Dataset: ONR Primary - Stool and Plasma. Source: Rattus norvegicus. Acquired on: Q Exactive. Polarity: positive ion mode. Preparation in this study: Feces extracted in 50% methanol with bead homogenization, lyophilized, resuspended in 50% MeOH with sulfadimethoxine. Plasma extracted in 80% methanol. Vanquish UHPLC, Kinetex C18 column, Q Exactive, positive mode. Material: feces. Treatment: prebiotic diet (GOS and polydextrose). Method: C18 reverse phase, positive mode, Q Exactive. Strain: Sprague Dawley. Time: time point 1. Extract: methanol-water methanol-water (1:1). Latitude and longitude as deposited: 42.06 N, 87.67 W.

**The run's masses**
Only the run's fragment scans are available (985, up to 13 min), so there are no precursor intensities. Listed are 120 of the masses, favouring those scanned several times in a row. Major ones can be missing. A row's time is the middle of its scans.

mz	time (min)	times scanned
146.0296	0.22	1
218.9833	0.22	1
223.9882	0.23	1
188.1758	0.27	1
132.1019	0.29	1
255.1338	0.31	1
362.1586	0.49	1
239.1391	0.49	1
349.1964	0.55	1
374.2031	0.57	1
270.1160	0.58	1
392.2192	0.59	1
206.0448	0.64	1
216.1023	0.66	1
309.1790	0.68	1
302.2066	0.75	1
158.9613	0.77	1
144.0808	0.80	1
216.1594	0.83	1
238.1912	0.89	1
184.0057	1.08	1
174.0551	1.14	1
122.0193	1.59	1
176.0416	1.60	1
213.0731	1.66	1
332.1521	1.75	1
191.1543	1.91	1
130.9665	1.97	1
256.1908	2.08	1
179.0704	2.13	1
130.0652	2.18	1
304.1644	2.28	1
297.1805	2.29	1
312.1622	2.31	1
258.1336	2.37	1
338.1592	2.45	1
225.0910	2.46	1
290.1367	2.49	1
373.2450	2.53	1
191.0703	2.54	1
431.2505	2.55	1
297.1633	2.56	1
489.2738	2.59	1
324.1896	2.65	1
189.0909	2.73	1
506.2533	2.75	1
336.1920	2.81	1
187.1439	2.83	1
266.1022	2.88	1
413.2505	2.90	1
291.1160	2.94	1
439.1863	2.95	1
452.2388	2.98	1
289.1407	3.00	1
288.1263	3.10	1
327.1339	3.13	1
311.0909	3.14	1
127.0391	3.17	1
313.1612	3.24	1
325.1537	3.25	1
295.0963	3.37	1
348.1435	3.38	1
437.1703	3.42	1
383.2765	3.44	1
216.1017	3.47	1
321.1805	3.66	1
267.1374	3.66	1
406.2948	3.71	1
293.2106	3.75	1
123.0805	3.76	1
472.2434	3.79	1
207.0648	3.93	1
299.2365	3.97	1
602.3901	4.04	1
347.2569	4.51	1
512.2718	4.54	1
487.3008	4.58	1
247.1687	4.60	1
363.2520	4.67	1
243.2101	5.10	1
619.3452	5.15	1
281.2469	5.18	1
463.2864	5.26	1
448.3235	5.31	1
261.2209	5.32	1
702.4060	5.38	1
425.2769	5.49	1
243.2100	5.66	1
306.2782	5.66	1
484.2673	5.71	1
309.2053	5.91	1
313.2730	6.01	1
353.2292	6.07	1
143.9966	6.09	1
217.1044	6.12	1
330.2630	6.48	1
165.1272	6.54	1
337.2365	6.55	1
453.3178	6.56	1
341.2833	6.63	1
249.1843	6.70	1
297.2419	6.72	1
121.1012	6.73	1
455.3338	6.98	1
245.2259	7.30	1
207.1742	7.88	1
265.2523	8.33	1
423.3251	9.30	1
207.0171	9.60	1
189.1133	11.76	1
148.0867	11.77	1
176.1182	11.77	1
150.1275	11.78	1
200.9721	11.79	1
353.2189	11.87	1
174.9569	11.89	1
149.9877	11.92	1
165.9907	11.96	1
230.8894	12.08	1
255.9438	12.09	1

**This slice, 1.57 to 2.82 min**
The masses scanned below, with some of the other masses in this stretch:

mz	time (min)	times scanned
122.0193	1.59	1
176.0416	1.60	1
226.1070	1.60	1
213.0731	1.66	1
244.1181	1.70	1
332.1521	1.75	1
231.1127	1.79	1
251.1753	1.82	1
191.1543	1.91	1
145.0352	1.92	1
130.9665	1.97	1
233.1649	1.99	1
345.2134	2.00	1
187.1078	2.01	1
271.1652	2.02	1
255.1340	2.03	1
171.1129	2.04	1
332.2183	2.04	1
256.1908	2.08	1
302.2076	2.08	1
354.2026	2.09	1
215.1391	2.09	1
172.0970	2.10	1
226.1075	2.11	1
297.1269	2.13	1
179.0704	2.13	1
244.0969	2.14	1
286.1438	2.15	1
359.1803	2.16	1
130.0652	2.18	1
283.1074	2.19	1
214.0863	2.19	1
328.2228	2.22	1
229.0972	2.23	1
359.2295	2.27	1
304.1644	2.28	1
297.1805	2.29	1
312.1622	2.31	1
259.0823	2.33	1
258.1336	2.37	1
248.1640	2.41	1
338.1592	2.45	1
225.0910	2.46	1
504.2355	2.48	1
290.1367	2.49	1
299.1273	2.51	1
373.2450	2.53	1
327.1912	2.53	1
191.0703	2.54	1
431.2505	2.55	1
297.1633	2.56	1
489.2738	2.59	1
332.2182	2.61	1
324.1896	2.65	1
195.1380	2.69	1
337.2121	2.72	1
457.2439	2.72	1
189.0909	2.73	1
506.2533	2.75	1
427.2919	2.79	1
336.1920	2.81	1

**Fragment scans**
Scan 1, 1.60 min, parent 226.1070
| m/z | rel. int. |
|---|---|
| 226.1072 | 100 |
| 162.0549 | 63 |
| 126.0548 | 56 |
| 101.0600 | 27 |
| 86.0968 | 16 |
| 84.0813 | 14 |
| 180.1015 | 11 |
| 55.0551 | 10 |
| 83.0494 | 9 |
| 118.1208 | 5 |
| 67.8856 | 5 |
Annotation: C11H16NO4+; most likely C11H15NO4 as [M+H]+. No structure assigned. (p = 0.78)

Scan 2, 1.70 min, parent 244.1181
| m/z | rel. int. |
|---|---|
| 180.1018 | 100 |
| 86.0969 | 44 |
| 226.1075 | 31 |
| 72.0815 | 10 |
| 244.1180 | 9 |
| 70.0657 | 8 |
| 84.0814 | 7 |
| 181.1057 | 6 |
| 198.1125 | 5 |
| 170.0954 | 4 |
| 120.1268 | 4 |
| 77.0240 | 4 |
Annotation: Peaks explained: 226.1075 C11H16NO4+, 180.1018 C10H14NO2+, 86.0969 C5H12N+. C11H18NO5+; most likely C11H17NO5 as [M+H]+. No structure assigned. (p = 0.78)

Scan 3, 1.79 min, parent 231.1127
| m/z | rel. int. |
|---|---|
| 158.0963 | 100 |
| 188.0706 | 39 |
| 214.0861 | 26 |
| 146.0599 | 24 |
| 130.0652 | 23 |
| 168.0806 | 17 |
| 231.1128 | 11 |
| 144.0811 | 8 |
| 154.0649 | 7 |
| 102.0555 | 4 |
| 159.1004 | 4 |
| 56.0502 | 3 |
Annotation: Level 2: Tetrahydroharman-3-carboxylic acid | C13H14N2O2 | [M+H]+ | CC1NC(C(=O)O)Cc2c1[nH]c1ccccc21

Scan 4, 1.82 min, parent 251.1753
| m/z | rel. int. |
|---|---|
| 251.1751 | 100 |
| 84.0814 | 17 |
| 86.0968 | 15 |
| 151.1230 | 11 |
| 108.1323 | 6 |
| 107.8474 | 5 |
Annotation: Ion formula C14H23N2O2+; adduct and structure open. (p = 0.90)

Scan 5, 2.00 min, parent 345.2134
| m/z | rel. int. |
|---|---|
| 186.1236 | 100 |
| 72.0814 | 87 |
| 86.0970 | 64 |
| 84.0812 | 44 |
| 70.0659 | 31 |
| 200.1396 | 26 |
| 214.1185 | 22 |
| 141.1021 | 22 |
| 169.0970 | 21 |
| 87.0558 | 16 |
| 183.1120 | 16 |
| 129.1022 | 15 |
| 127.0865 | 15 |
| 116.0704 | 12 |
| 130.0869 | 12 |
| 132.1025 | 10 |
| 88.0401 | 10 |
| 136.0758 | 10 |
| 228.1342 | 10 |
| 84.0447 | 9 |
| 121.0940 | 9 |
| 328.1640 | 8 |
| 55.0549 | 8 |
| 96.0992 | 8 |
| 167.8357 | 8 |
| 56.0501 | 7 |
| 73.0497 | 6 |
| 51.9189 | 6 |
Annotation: C15H29N4O5+; most likely C15H28N4O5 as [M+H]+. No structure assigned. (p = 0.98).
Ranked candidates for C15H28N4O5 [M+H]+:
- Asn-Val-Ile, CCC(C)C(NC(=O)C(NC(=O)C(N)CC(N)=O)C(C)C)C(=O)O: 16%
- Asn-Val-Leu, CC(C)CC(NC(=O)C(NC(=O)C(N)CC(N)=O)C(C)C)C(=O)O: 6%
- other: 78%

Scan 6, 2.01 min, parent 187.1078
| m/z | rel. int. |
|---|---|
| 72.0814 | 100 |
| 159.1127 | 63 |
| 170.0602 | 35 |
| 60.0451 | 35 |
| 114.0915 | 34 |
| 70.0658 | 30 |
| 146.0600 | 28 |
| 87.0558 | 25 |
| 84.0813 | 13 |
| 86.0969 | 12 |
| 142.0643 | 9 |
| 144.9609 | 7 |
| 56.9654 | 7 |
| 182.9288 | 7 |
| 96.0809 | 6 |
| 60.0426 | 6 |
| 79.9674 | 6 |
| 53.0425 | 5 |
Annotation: Ion formula C8H15N2O3+; adduct and structure open. (p = 0.98).
Ranked candidates for C8H14N2O3 [M+H]+:
- 3-(hydroxymethyl)-6-propan-2-ylpiperazine-2,5-dione, CC(C)C1NC(=O)C(CO)NC1=O: 26%
- other: 74%

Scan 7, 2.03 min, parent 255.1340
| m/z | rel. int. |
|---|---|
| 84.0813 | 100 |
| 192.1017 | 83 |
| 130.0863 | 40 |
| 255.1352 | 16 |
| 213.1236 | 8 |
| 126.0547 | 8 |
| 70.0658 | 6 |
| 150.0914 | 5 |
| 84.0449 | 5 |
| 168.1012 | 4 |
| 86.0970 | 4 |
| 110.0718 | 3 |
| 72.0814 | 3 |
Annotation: Fragments: 213.1236 C10H17N2O3+, 192.1017 C11H14NO2+, 130.0863 C6H12NO2+, 126.0547 C6H8NO2+, 84.0813 C5H10N+, 70.0658 C4H8N+. C12H19N2O4+; most likely C12H18N2O4 as [M+H]+. No structure assigned. (p = 0.97).
Ranked candidates for C12H18N2O4 [M+H]+:
- Pyridosine, Cc1cc(=O)c(O)cn1CCCCC(N)C(=O)O: 27%
- 6-(2-acetyl-3-hydroxypyrrol-1-yl)-2-aminohexanoic acid, CC(=O)c1c(O)ccn1CCCCC(N)C(=O)O: 3%
- other: 70%

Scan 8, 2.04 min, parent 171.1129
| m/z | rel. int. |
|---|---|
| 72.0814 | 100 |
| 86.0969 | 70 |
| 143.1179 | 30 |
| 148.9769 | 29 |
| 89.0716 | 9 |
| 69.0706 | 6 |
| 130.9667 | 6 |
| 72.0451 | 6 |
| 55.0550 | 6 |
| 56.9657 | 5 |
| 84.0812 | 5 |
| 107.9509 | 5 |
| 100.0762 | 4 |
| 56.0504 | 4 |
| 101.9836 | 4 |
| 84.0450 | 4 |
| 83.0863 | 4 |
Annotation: Fragments: 143.1179 C7H15N2O+, 89.0716 C3H9N2O+, 86.0969 C5H12N+, 72.0814 C4H10N+. Ion formula C8H15N2O2+; adduct and structure open. (p = 1.00)

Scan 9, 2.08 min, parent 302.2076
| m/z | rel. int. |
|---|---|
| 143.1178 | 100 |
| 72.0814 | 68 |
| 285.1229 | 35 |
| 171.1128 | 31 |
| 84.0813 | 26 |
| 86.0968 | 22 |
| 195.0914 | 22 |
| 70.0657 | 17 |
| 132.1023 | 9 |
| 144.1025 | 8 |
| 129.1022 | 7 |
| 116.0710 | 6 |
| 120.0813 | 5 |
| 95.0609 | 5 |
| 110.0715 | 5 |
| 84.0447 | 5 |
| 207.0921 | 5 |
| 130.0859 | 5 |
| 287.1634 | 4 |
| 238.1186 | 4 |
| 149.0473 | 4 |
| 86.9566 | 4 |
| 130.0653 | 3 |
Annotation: Assigned ions: 171.1128 C8H15N2O2+, 143.1178 C7H15N2O+, 86.0968 C5H12N+, 84.0813 C5H10N+, 72.0814 C4H10N+, 70.0657 C4H8N+. C14H28N3O4+; most likely C14H27N3O4 as [M+H]+. No structure assigned. (p = 0.95).
Ranked candidates for C14H27N3O4 [M+H]+:
- Ala-Val-Ile, CCC(C)C(NC(=O)C(NC(=O)C(C)N)C(C)C)C(=O)O: 17%
- Ala-Val-Leu, CC(C)CC(NC(=O)C(NC(=O)C(C)N)C(C)C)C(=O)O: 12%
- other: 71%

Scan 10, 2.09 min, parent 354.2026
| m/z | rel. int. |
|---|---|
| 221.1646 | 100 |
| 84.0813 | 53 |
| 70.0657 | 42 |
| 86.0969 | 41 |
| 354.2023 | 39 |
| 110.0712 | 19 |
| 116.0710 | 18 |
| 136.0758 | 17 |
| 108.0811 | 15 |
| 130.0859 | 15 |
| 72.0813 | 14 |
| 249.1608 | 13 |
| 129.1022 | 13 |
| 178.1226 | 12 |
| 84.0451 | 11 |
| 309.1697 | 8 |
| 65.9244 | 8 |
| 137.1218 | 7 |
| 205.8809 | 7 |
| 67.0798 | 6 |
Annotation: By mass alone: 116.0710 C5H10NO2+, 110.0712 C5H8N3+, 86.0969 C5H12N+, 84.0813 C5H10N+, 70.0657 C4H8N+. Possible markers: 110.0712 (histidine immonium), 86.0969 (leucine or isoleucine immonium), 84.0813 (lysine or pipecolate immonium). Formula candidates: C17H28N3O5+, score 0.19.

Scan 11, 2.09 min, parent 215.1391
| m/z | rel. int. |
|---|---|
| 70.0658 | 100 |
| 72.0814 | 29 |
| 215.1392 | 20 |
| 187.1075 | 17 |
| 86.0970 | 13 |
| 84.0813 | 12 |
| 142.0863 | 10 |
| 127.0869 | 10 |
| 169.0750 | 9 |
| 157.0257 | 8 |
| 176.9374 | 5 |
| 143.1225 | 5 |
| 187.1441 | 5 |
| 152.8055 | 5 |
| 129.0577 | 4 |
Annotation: Fragment formulas: 187.1075 C8H15N2O3+, 142.0863 C7H12NO2+, 86.0970 C5H12N+, 84.0813 C5H10N+, 72.0814 C4H10N+, 70.0658 C4H8N+. C10H19N2O3+; most likely C10H18N2O3 as [M+H]+. No structure assigned. (p = 0.94).
Ranked candidates for C10H18N2O3 [M+H]+:
- H-Pro-Val-OH, CC(C)C(NC(=O)C1CCCN1)C(=O)O: 24%
- other: 76%

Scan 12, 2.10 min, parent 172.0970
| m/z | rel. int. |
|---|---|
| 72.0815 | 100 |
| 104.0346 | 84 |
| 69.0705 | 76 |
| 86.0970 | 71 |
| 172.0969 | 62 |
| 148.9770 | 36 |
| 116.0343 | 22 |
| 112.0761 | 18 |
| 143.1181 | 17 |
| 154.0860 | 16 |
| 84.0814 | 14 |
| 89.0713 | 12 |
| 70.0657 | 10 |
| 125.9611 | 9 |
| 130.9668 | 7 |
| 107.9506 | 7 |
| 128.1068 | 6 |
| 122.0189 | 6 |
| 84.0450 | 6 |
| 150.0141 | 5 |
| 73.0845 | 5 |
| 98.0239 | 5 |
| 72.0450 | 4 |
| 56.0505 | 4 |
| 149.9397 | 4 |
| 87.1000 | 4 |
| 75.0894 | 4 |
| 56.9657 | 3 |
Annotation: Assigned ions: 104.0346 C3H6NO3+, 72.0815 C4H10N+, 69.0705 C5H9+. Ion formula C8H14NO3+; adduct and structure open. (p = 0.99)

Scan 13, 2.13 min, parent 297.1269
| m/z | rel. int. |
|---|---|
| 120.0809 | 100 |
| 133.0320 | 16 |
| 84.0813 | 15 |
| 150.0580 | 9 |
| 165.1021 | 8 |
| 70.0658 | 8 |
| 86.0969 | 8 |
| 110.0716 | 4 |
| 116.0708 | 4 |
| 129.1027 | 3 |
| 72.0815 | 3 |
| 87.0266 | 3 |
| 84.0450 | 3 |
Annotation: Tentative: H-Phe-Met-OH (C14H20N2O3S, [M+H]+), O=C(O)C(CCSC)NC(=O)C(N)Cc1ccccc1, or a close isomer.

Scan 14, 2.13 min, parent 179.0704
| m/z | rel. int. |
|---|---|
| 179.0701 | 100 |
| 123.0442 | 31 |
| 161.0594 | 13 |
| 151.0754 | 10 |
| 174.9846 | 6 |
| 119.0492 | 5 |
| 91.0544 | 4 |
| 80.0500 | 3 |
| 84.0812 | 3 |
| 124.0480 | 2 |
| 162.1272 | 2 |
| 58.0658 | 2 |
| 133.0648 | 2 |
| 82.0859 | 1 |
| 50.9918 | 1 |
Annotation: Fragments: 161.0594 C10H9O2+, 123.0442 C7H7O2+. C10H11O3+; most likely C10H10O3 as [M+H]+. No structure assigned. (p = 0.91).
Ranked candidates for C10H10O3 [M+H]+:
- 5,6-dihydroxy-2-methyl-2,3-dihydroinden-1-one, CC1Cc2cc(O)c(O)cc2C1=O: 17%
- 3-(3,4-dihydroxyphenyl)-2-methylprop-2-enal, CC(C=O)=Cc1ccc(O)c(O)c1: 4%
- 6,7-dihydroxy-3,4-dihydro-2H-naphthalen-1-one, O=C1CCCc2cc(O)c(O)cc21: 3%
- other: 76%

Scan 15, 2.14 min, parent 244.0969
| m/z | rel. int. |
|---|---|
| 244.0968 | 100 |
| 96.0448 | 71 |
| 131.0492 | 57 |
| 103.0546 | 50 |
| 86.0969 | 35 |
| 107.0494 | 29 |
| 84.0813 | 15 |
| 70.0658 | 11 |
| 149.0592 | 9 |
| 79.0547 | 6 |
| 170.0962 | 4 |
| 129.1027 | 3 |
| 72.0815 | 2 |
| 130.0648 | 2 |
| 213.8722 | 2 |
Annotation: Ion formula C14H14NO3+; adduct and structure open. (p = 0.94)

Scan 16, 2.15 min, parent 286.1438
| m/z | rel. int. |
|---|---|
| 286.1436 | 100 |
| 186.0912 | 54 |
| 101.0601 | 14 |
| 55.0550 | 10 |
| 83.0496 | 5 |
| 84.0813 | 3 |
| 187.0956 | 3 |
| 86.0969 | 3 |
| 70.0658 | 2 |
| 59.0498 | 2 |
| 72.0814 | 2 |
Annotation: Fragments: 186.0912 C12H12NO+, 101.0601 C5H9O2+, 86.0969 C5H12N+, 84.0813 C5H10N+, 83.0496 C5H7O+, 55.0550 C4H7+. Ion formula C17H20NO3+; adduct and structure open. (p = 1.00)

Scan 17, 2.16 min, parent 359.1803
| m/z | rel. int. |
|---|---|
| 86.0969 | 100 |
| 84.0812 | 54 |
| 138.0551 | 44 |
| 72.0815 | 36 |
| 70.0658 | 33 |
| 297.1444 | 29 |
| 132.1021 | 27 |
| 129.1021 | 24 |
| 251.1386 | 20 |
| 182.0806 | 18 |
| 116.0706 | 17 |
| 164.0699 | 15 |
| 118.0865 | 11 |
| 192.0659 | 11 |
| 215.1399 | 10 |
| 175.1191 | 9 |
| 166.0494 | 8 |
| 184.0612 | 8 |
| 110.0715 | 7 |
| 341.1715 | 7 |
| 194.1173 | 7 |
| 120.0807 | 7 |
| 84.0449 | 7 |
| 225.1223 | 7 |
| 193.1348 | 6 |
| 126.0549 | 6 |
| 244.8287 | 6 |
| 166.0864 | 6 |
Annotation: Ion formula probably C16H27N2O7+. This ion alone may not settle the call. (p = 0.62)

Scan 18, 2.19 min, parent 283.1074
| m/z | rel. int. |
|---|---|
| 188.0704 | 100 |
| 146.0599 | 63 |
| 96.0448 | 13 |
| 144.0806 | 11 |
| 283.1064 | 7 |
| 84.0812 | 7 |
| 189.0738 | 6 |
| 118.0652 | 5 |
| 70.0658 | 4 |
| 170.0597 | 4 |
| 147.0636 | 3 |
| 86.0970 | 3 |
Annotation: Ion formula C16H15N2O3+; adduct and structure open. (p = 0.94).
Ranked candidates for C16H15N2O3 [M]+:
- O=C(O)C(Cc1c[nH]c2ccccc12)[n+]1cccc(O)c1 (in silico): 23%
- other: 77%

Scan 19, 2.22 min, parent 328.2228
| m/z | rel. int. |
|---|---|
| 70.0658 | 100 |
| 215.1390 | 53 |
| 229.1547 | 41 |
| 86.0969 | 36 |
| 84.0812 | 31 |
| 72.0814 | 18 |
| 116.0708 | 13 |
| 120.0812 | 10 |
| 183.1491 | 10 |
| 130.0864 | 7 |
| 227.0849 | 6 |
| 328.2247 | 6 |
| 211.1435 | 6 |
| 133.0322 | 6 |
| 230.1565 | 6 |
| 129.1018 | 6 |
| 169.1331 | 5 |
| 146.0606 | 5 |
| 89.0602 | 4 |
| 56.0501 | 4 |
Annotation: C16H30N3O4+; most likely C16H29N3O4 as [M+H]+. No structure assigned. (p = 0.96).
Ranked candidates for C16H29N3O4 [M+H]+:
- Ile-Val-Pro, CCC(C)C(N)C(=O)NC(C(=O)N1CCCC1C(=O)O)C(C)C: 9%
- Ile-Pro-Val, CCC(C)C(N)C(=O)N1CCCC1C(=O)NC(C(=O)O)C(C)C: 7%
- Val-Ile-Pro, CCC(C)C(NC(=O)C(N)C(C)C)C(=O)N1CCCC1C(=O)O: 3%
- other: 81%

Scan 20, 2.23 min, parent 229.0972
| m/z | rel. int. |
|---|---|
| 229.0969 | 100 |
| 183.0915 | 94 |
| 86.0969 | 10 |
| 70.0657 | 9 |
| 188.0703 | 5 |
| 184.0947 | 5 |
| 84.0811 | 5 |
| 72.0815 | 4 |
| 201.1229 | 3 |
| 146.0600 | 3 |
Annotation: Ion formula probably C13H13N2O2+. (p = 0.76)

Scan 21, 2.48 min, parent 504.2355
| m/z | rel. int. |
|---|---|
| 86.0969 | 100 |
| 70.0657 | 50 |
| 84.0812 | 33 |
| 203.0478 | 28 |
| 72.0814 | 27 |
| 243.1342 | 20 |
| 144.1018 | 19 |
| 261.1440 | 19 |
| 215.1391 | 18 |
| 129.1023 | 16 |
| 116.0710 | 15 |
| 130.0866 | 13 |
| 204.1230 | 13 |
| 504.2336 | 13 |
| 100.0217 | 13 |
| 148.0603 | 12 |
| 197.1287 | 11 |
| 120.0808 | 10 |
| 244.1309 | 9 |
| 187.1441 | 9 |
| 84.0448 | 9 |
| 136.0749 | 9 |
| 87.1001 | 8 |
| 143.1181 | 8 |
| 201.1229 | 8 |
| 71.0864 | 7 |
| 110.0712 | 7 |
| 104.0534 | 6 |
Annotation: By mass alone: 144.1018 C7H14NO2+, 86.0969 C5H12N+, 84.0812 C5H10N+, 72.0814 C4H10N+, 70.0657 C4H8N+. Possible markers: 86.0969 (leucine or isoleucine immonium), 84.0812 (lysine or pipecolate immonium), 70.0657 (proline immonium).

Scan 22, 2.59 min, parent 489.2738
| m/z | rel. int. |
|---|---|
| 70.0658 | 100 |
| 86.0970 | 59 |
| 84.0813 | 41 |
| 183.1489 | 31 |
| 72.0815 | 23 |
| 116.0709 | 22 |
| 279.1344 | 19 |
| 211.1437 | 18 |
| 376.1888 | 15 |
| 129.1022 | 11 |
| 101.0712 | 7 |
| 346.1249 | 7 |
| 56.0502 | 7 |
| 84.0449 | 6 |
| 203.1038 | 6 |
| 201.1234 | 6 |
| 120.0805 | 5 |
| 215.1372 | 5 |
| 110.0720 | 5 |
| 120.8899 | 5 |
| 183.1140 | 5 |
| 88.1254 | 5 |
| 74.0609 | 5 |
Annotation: By mass alone: 116.0709 C5H10NO2+, 86.0970 C5H12N+, 84.0813 C5H10N+, 72.0815 C4H10N+, 70.0658 C4H8N+. Possible markers: 86.0970 (leucine or isoleucine immonium), 84.0813 (lysine or pipecolate immonium), 70.0658 (proline immonium). Formula candidates: C30H37N2O4+, score 0.45.

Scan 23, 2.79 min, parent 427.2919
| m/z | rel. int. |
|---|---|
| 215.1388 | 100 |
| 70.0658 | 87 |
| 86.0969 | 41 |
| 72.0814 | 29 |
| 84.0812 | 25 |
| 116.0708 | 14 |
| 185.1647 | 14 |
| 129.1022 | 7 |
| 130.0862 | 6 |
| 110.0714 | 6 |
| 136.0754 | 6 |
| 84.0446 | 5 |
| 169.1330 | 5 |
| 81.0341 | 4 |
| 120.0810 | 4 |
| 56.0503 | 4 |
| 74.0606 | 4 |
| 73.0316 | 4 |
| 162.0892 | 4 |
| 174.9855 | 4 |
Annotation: Assigned product ions: 215.1388 C10H19N2O3+, 86.0969 C5H12N+, 72.0814 C4H10N+, 70.0658 C4H8N+. C21H39N4O5+; most likely C21H38N4O5 as [M+H]+. No structure assigned. (p = 0.70)

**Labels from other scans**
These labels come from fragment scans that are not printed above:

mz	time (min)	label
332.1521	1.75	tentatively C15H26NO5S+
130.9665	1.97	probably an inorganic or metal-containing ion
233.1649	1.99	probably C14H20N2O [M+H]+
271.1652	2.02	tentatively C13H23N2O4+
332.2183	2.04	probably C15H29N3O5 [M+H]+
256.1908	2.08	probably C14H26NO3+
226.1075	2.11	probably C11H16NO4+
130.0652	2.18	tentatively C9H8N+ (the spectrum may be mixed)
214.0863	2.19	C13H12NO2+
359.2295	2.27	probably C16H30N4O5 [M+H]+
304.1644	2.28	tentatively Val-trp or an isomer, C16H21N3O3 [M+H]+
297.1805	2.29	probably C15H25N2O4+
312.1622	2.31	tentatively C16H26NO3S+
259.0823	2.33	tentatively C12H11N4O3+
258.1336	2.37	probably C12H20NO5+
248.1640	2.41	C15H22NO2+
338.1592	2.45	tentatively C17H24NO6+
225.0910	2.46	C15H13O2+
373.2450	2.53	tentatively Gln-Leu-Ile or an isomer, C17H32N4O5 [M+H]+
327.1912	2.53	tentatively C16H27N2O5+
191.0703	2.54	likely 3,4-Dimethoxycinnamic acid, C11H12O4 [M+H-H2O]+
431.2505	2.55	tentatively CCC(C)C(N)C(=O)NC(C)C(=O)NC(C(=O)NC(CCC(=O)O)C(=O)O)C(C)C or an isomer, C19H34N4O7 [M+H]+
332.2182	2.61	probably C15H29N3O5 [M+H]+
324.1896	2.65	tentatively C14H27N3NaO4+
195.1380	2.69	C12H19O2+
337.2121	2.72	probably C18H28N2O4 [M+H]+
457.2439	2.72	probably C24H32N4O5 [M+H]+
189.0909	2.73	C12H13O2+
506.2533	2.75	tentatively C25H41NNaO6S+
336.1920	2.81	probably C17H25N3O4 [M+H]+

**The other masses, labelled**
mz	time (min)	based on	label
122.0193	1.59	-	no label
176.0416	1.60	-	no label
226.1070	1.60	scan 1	probably C11H15NO4 [M+H]+
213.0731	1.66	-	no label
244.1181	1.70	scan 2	probably C11H17NO5 [M+H]+
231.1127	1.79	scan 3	putatively Tetrahydroharman-3-carboxylic acid, C13H14N2O2 [M+H]+
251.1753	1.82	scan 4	C14H23N2O2+
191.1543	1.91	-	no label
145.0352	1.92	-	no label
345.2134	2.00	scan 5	probably C15H28N4O5 [M+H]+
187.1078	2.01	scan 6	C8H15N2O3+
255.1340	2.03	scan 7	probably C12H18N2O4 [M+H]+
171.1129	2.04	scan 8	C8H15N2O2+
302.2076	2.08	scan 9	probably C14H27N3O4 [M+H]+
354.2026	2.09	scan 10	no label
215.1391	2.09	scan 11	probably C10H18N2O3 [M+H]+
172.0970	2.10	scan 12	C8H14NO3+
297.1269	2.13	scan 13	tentatively H-Phe-Met-OH or an isomer, C14H20N2O3S [M+H]+
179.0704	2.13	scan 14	probably C10H10O3 [M+H]+
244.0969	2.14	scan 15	C14H14NO3+
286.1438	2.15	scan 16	C17H20NO3+
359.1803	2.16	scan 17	tentatively C16H27N2O7+
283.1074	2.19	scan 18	C16H15N2O3+
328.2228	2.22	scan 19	probably C16H29N3O4 [M+H]+
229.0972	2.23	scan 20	tentatively C13H13N2O2+
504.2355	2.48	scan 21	no label
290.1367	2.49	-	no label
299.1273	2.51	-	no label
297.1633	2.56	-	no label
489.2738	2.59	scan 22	no label
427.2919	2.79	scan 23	probably C21H38N4O5 [M+H]+